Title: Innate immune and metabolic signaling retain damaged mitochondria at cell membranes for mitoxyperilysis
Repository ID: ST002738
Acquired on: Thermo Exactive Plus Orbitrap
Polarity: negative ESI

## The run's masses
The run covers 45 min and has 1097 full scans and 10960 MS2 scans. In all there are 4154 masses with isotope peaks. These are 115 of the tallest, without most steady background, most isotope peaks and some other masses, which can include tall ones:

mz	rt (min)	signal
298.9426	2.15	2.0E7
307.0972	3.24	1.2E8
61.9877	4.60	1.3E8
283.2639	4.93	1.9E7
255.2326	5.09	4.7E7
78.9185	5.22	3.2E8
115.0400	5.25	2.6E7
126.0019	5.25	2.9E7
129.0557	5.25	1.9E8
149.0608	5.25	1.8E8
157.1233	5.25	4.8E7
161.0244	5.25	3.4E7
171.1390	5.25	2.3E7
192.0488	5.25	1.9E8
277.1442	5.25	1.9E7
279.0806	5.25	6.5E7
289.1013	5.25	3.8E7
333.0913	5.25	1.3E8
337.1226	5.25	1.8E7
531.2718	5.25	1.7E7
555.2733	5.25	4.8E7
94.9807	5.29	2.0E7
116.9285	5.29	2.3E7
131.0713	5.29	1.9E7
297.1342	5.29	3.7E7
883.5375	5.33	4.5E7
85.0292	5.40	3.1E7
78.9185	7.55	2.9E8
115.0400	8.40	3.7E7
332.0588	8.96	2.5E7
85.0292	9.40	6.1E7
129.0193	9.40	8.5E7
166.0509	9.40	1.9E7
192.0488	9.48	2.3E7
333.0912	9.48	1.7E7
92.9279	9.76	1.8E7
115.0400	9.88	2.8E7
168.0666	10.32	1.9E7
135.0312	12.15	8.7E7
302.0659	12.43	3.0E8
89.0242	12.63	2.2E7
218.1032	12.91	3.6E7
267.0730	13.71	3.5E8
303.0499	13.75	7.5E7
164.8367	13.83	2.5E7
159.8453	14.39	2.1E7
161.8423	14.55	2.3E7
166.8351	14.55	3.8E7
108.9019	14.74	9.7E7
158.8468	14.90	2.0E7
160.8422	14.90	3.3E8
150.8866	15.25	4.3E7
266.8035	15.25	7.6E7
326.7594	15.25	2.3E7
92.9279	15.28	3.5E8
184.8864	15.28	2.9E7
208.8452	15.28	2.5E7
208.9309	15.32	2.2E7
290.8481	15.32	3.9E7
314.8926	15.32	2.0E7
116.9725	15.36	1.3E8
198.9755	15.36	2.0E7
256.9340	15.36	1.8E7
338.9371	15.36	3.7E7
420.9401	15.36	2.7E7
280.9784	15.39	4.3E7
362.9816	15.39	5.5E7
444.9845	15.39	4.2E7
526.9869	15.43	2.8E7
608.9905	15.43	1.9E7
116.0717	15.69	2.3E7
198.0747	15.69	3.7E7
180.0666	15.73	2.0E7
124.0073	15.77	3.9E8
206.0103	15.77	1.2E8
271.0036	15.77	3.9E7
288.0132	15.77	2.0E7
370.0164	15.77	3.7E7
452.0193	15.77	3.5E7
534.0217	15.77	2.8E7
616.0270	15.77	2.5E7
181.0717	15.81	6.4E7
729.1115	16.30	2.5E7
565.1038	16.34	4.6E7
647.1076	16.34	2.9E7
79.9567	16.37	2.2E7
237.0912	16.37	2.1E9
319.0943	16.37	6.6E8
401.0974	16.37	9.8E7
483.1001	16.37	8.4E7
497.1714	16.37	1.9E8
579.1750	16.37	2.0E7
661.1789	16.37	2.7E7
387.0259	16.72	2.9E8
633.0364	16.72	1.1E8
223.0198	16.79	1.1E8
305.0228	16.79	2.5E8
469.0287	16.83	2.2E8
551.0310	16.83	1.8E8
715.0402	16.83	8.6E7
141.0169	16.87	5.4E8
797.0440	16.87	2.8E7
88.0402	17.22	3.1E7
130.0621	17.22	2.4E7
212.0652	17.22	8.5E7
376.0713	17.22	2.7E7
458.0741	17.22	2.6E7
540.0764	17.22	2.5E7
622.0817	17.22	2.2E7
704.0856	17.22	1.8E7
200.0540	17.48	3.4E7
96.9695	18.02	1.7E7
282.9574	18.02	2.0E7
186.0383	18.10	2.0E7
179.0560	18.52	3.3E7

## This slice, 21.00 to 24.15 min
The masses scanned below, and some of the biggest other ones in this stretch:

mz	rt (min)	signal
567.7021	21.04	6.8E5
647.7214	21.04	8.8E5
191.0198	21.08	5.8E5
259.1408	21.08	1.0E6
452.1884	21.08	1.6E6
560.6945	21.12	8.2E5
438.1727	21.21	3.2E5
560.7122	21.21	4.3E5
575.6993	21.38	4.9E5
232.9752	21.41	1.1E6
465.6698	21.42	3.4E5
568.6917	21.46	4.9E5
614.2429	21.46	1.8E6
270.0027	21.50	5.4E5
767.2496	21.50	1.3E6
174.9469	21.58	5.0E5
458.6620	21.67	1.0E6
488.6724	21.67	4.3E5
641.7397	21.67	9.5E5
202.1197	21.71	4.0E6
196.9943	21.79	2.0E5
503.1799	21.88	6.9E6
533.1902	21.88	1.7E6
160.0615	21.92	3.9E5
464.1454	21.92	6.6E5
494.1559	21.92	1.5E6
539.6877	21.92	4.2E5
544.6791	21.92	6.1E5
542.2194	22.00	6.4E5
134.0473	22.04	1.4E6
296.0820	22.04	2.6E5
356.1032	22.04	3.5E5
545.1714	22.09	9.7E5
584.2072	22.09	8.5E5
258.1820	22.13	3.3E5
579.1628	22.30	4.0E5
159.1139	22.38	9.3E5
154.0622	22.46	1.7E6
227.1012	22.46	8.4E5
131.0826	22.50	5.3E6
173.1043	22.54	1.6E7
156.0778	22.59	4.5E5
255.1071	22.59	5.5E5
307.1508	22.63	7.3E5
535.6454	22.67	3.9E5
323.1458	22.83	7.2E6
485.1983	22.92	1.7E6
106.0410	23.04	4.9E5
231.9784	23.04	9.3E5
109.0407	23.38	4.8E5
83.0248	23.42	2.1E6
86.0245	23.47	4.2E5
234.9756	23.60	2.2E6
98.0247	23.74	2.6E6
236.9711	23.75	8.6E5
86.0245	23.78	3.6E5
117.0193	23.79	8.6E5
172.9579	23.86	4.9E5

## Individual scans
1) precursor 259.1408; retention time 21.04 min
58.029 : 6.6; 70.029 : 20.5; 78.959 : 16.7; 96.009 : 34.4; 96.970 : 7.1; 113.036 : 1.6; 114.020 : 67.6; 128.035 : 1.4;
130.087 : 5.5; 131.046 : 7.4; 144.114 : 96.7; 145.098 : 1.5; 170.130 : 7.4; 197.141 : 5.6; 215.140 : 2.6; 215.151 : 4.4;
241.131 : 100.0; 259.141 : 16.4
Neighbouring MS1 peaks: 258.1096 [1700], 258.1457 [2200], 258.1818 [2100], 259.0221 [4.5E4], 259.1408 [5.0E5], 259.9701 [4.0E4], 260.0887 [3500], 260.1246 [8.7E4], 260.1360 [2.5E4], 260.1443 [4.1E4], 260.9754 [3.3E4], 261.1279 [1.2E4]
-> Ion formula C10H19N4O4-; adduct and structure open. (p = 0.99). Class: Carboxylic acids and derivatives.
Assigned peaks:
  259.141 precursor
  241.131 C10H17N4O3-
  215.151 C9H19N4O2-
  197.141 C9H17N4O-
  170.130 C8H16N3O-
  144.114 C6H14N3O-
  131.046 C4H7N2O3-
  130.087 C6H12NO2-
  114.020 C4H4NO3-
  96.009 C4H2NO2-
  70.029 C3H4NO-
  58.029 C2H4NO-

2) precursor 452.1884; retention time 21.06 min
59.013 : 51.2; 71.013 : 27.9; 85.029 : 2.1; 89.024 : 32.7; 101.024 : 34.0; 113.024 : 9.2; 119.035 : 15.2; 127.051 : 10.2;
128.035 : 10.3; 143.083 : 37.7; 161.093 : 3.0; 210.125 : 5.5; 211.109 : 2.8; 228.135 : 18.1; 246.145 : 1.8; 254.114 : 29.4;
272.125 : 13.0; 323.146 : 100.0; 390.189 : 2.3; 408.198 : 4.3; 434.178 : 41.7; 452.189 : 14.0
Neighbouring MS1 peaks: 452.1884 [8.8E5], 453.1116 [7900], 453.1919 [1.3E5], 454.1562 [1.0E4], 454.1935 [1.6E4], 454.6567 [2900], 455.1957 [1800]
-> C17H30N3O11-; most likely C17H31N3O11 as [M-H]-. No structure assigned. (p = 1.00).
Assigned peaks:
  452.189 precursor
  434.178 C17H28N3O10-
  408.198 C16H30N3O9-
  323.146 C12H23N2O8-
  272.125 C11H18N3O5-
  254.114 C11H16N3O4-
  228.135 C10H18N3O3-
  210.125 C10H16N3O2-
  143.083 C6H11N2O2-
  128.035 C5H6NO3-
  127.051 C5H7N2O2-
  119.035 C4H7O4-
  113.024 C5H5O3-
  101.024 C4H5O3-
  89.024 C3H5O3-
  71.013 C3H3O2-
  59.013 C2H3O2-

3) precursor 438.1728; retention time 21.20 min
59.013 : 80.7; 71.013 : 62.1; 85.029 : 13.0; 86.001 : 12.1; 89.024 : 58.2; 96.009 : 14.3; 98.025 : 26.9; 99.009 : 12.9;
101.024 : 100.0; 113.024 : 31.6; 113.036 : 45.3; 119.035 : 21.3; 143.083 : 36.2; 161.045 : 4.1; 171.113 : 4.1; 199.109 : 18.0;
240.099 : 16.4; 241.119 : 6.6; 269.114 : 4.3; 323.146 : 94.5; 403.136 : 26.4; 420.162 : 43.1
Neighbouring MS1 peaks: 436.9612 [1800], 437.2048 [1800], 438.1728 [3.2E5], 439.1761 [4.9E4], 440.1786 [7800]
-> C16H28N3O11-; most likely C16H29N3O11 as [M-H]-. No structure assigned. (p = 0.99).
Assigned peaks:
  420.162 C16H26N3O10-
  403.136 C16H23N2O10-
  323.146 C12H23N2O8-
  269.114 C12H17N2O5-
  241.119 C11H17N2O4-
  240.099 C10H14N3O4-
  199.109 C9H15N2O3-
  171.113 C8H15N2O2-
  161.045 C6H9O5-
  143.083 C6H11N2O2-
  119.035 C4H7O4-
  113.036 C4H5N2O2-
  113.024 C5H5O3-
  101.024 C4H5O3-
  99.009 C4H3O3-
  98.025 C4H4NO2-
  96.009 C4H2NO2-
  89.024 C3H5O3-
  85.029 C4H5O2-
  71.013 C3H3O2-
  59.013 C2H3O2-

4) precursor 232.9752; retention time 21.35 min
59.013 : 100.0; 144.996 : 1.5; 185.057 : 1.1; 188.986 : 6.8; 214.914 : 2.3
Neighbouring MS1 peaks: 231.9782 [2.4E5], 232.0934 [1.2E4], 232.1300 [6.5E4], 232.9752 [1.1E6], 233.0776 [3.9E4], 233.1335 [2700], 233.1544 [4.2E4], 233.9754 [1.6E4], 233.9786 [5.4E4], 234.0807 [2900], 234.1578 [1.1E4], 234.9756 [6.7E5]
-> Fragments with one fitting formula: 59.013 C2H3O2-. Formula candidates: C7H5O7S-, score 0.42.

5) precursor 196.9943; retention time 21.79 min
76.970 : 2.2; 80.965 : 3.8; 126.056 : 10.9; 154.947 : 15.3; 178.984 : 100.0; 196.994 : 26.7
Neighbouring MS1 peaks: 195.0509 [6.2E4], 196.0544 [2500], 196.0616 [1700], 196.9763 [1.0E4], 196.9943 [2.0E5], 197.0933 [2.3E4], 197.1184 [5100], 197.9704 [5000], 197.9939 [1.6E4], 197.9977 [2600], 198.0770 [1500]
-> Mass differences fit H2O to 178.984, C3H6 to 154.947. Formula candidates: C7H8Cl2FO-, score 0.57; C5H9O4S2-, score 0.42. If right, neutral C7H9Cl2FO, [M-H]-. Assuming C7H8Cl2FO-: fragment formulas: 178.984 C7H6Cl2F-, 154.947 C4H2Cl2FO-.

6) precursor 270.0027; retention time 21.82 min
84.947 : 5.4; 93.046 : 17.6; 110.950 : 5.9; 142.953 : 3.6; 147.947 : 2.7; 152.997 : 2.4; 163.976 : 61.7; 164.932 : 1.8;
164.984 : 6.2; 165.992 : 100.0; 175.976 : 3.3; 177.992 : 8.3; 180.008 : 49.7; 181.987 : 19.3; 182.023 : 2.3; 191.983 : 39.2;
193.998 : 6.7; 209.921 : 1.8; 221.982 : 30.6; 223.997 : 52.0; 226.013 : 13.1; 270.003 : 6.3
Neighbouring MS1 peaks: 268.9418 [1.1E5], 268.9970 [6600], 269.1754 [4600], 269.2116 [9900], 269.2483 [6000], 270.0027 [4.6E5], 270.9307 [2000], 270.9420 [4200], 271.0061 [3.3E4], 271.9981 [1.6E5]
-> Mass differences fit CO2 to 226.013, CH2O2 to 223.997. Fragments with one fitting formula: 93.046 C5H5N2-.

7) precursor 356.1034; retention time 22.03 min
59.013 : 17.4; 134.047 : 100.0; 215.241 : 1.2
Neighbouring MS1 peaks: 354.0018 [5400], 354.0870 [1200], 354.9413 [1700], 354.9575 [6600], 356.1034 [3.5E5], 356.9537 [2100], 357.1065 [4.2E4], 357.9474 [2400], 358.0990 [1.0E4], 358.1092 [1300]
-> [M+CH3COO]- of C11H15N5O3S, probably 5'-methylthioadenosine, CSCC1OC(n2cnc3c(N)ncnc32)C(O)C1O. (p = 0.81).
Structure candidates for C11H15N5O3S [M+CH3COO]-, most likely first:
  81% 5'-methylthioadenosine, CSCC1OC(n2cnc3c(N)ncnc32)C(O)C1O
  19% other
Assigned peaks:
  134.047 C5H4N5- deprotonated adenine
  59.013 C2H3O2-

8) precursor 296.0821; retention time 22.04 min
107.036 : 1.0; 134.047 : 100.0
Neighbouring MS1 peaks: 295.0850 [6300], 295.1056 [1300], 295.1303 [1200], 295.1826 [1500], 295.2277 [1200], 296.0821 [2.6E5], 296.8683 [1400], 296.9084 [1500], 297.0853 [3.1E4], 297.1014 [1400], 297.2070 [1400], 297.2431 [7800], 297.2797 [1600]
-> Elutes with scan 7, and together they fit one molecule, C11H15N5O3S, as [M+CH3COO]- there and [M-H]- here. [M-H]- of C11H15N5O3S; best candidate, uncertain: 5'-methylthioadenosine, CSCC1OC(n2cnc3c(N)ncnc32)C(O)C1O. (p = 0.52).
Structure candidates for C11H15N5O3S [M-H]-, most likely first:
  52% 5'-methylthioadenosine, CSCC1OC(n2cnc3c(N)ncnc32)C(O)C1O
  48% other
Assigned peaks:
  134.047 C5H4N5-

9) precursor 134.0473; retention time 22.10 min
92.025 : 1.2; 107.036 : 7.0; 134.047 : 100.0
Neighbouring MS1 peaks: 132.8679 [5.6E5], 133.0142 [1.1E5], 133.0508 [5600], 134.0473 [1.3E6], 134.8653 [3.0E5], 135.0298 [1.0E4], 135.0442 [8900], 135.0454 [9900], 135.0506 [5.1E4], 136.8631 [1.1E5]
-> [M-H]- of C5H5N5; probably Adenine, Nc1nc[nH]c2ncnc1-2 or a near isomer. (p = 0.70).
Structure candidates for C5H5N5 [M-H]-, most likely first:
  39% Adenine, Nc1nc[nH]c2ncnc1-2
  7% 1,6-dihydroimidazo[4,5-e][1,2,4]triazepine, C1=NNC=Nc2nc[nH]c21
  4% 2-Aminopurine, Nc1ncc2[nH]cnc2n1
  3% 3H-imidazo[4,5-b]pyrazin-5-amine, Nc1cnc2nc[nH]c2n1
  47% other
Assigned peaks:
  134.047 precursor
  107.036 C4H3N4-
  92.025 C4H2N3-

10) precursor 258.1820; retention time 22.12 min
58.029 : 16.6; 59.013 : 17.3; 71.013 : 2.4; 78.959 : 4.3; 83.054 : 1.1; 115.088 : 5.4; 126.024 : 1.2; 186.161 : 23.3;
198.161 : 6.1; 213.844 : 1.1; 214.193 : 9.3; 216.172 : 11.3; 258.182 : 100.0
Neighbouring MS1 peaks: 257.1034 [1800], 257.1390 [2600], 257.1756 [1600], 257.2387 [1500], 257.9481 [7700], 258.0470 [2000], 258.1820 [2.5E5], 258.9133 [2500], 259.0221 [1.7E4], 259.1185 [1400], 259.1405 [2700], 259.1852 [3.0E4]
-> Ion formula C12H24N3O3-; adduct and structure open. (p = 0.98). Class: Carboxylic acids and derivatives.
Assigned peaks:
  258.182 precursor
  216.172 C10H22N3O2-
  214.193 C11H24N3O-
  198.161 C10H20N3O-
  186.161 C9H20N3O-
  115.088 C5H11N2O-
  71.013 C3H3O2-
  59.013 C2H3O2-
  58.029 C2H4NO-

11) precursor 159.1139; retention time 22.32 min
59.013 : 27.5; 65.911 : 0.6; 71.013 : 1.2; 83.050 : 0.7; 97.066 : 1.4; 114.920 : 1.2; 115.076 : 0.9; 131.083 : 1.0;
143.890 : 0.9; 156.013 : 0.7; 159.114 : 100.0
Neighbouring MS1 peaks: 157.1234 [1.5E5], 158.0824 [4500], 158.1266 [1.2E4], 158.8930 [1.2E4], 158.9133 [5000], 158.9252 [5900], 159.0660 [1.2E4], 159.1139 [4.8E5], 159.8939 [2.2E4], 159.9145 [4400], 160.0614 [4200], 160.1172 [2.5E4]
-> C7H15N2O2-; most likely C7H16N2O2 as [M-H]-. No structure assigned. (p = 0.94).
Assigned peaks:
  159.114 precursor
  97.066 C6H9O-
  71.013 C3H3O2-
  59.013 C2H3O2-

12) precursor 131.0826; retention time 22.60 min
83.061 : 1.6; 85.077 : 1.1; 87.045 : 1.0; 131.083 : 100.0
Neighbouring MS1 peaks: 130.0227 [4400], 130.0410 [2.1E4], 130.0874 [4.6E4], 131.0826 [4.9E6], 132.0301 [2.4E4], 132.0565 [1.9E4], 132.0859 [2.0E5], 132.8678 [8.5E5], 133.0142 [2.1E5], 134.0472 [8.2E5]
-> Ion formula C5H11N2O2-; adduct and structure open. (p = 1.00). Class: Carboxylic acids and derivatives.
Assigned peaks:
  131.083 precursor
  87.045 C4H7O2-
  85.077 C4H9N2-
  83.061 C4H7N2-

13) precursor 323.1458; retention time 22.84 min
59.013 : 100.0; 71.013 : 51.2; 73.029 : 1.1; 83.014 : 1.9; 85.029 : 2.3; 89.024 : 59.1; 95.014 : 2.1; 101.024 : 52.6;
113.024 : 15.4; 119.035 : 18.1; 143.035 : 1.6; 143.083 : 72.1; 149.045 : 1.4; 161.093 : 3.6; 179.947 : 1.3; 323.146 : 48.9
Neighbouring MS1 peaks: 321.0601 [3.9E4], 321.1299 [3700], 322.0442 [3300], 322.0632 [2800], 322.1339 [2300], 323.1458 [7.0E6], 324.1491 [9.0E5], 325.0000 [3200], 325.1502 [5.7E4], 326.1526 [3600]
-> Ion formula C12H23N2O8-; adduct and structure open. (p = 0.99).
Assigned peaks:
  323.146 precursor
  143.083 C6H11N2O2-
  119.035 C4H7O4-
  113.024 C5H5O3-
  101.024 C4H5O3-
  89.024 C3H5O3-
  71.013 C3H3O2-
  59.013 C2H3O2-

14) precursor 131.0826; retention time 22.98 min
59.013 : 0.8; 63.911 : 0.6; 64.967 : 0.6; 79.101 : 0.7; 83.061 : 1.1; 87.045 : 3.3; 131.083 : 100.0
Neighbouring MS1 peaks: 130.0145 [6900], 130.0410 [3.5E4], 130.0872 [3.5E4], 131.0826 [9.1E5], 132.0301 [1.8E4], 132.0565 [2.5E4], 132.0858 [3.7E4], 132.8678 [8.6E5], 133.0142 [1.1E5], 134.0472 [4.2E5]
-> Ion formula C5H11N2O2-; adduct and structure open. (p = 1.00).
Assigned peaks:
  131.083 precursor
  87.045 C4H7O2-
  83.061 C4H7N2-
  59.013 C2H3O2-

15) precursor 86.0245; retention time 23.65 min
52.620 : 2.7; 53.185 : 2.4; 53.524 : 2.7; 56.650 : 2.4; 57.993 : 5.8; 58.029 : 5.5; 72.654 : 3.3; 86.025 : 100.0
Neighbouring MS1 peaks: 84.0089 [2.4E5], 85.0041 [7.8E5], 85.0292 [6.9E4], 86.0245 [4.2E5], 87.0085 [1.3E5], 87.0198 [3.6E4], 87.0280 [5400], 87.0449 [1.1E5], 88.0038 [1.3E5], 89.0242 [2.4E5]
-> Ion formula probably C3H4NO2-.

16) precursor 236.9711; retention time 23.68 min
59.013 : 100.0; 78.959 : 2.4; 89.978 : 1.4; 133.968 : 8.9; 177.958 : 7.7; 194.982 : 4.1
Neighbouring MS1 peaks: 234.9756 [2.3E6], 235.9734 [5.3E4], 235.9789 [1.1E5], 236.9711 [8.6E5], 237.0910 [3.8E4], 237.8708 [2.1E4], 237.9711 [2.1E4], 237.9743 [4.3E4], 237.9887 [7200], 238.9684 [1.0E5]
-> Fragments with one fitting formula: 59.013 C2H3O2-. Formula candidates: C6H5O8S-, score 0.61. If right, neutral C6H6O8S, [M-H]-.

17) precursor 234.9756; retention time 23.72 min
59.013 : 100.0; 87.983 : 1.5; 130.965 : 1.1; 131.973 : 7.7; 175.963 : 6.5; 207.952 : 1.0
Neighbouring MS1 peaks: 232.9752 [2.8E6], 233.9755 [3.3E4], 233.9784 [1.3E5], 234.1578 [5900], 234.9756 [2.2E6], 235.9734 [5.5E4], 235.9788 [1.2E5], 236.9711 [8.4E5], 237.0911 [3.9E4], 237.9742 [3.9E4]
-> Fragments with one fitting formula: 59.013 C2H3O2-. Formula candidates: C6H4ClN2O6-, score 0.22.

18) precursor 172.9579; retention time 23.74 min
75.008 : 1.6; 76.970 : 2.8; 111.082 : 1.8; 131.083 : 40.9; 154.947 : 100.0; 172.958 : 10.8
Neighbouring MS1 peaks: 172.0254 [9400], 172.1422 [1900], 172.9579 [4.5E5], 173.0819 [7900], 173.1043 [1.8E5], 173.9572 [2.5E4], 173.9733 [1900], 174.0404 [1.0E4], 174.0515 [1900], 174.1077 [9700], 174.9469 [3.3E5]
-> Likely inorganic or metal-containing ion. This scan alone may not settle the call. (p = 0.78)

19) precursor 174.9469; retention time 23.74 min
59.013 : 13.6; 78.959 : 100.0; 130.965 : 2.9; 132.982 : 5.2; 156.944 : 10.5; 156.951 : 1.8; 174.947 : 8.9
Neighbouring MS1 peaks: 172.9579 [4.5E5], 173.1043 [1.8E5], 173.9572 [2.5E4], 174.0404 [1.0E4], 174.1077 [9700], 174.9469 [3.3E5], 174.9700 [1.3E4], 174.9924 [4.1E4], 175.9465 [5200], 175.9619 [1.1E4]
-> Likely inorganic or metal-containing ion. (p = 0.80)

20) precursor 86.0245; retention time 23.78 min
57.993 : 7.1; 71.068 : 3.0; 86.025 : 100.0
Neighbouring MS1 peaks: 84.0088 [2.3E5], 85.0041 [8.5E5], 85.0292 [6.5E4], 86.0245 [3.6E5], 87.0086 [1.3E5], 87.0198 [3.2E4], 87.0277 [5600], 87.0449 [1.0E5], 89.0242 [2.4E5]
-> C3H4NO2-; most likely C3H5NO2 as [M-H]-. No structure assigned. This scan alone may not settle the call. (p = 0.78).
Structure candidates for C3H5NO2 [M-H]-, most likely first:
  29% Dehydroalanine, C=C(N)C(=O)O
  7% 4,5-dihydro-1,2-oxazol-3-ol, OC1=NOCC1
  64% other
Assigned peaks:
  86.025 precursor
  57.993 CNO2-

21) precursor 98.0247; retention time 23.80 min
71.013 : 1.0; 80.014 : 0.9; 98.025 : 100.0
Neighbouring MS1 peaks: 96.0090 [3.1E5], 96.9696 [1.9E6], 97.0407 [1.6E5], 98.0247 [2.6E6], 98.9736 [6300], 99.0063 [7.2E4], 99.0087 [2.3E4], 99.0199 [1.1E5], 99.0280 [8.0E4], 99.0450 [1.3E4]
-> C4H4NO2-; most likely C4H5NO2 as [M-H]-. No structure assigned. (p = 0.86).
Assigned peaks:
  98.025 precursor
  80.014 C4H2NO-
  71.013 C3H3O2-

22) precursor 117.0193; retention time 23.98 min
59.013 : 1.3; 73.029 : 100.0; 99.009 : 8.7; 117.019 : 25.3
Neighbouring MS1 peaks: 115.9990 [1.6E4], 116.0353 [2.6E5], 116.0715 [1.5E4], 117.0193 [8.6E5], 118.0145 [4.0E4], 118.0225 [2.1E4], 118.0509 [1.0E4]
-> [M-H]- of C4H6O4, probably Succinic acid, O=C(O)CCC(=O)O. (p = 0.78).
Structure candidates for C4H6O4 [M-H]-, most likely first:
  78% Succinic acid, O=C(O)CCC(=O)O
  22% other
Assigned peaks:
  117.019 precursor
  99.009 C4H3O3-
  73.029 C3H5O2-

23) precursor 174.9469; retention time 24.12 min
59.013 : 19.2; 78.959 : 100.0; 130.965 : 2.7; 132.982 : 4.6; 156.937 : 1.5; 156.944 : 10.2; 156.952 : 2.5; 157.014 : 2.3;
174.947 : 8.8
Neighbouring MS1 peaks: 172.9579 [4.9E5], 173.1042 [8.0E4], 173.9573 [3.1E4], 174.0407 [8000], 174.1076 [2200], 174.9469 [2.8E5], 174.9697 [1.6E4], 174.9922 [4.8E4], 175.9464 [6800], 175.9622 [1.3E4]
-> Likely inorganic or metal-containing ion. (p = 0.80)

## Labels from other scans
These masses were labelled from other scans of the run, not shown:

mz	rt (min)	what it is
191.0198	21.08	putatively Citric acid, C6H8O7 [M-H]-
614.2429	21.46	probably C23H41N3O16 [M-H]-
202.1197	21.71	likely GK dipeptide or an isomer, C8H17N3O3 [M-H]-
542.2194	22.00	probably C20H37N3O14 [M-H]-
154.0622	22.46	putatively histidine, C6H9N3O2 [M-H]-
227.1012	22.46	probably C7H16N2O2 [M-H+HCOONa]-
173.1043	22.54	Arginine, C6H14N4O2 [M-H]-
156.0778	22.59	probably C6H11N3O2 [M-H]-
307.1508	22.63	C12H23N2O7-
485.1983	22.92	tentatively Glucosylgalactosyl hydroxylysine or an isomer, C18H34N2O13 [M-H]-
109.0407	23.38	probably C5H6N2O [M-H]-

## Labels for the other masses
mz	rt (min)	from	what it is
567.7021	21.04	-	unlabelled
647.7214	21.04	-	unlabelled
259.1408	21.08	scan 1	C10H19N4O4-
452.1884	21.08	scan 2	probably C17H31N3O11 [M-H]-
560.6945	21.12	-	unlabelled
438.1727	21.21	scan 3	probably C16H29N3O11 [M-H]-
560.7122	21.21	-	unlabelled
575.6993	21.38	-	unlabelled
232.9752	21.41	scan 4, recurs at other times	unlabelled (perhaps background, or a peak's tail)
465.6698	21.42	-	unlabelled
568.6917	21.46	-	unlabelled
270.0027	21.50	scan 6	unlabelled
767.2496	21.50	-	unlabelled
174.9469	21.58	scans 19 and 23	probably an inorganic or metal-containing ion
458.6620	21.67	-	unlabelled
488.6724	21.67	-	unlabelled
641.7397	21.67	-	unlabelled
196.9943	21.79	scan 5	unlabelled
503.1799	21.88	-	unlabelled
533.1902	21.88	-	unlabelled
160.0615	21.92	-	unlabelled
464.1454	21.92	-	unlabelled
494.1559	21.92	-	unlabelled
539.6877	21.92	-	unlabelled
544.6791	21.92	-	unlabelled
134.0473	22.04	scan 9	likely Adenine or an isomer, C5H5N5 [M-H]-
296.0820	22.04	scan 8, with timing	probably [M-H]- of the molecule that gives 356.1032 (likely 5'-methylthioadenosine)
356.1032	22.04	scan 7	likely 5'-methylthioadenosine, C11H15N5O3S [M+CH3COO]-
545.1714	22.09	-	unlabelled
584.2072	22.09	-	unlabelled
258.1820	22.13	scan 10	C12H24N3O3-
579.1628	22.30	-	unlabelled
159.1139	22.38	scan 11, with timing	probably [M-H]- of the molecule that gives 227.1012 (C7H16N2O2)
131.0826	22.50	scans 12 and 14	C5H11N2O2-
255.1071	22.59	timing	probably [M-H+CH3COONa]- of the molecule that gives 173.1043 (Arginine)
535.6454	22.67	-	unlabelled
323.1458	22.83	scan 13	C12H23N2O8-
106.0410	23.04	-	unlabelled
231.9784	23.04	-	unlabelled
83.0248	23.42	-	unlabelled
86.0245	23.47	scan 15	tentatively C3H4NO2-
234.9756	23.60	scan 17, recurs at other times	unlabelled (perhaps background, or a peak's tail)
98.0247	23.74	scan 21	probably C4H5NO2 [M-H]-
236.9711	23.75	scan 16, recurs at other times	unlabelled (perhaps background, or a peak's tail)
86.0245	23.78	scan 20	probably C3H5NO2 [M-H]-
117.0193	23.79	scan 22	likely Succinic acid, C4H6O4 [M-H]-
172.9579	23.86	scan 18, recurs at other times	probably an inorganic or metal-containing ion (perhaps background, or a peak's tail)

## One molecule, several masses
- At 22.04 min, 2 masses probably come from one molecule, likely 5'-methylthioadenosine (C11H15N5O3S): 356.1032 [M+CH3COO]- and 296.0820 [M-H]-.
- At 22.46 min, 2 masses probably come from one molecule, C7H16N2O2: 227.1012 [M-H+HCOONa]- and 159.1139 [M-H]-.
- At 22.54 min, 2 masses probably come from one molecule, Arginine (C6H14N4O2): 173.1043 [M-H]- and 255.1071 [M-H+CH3COONa]-.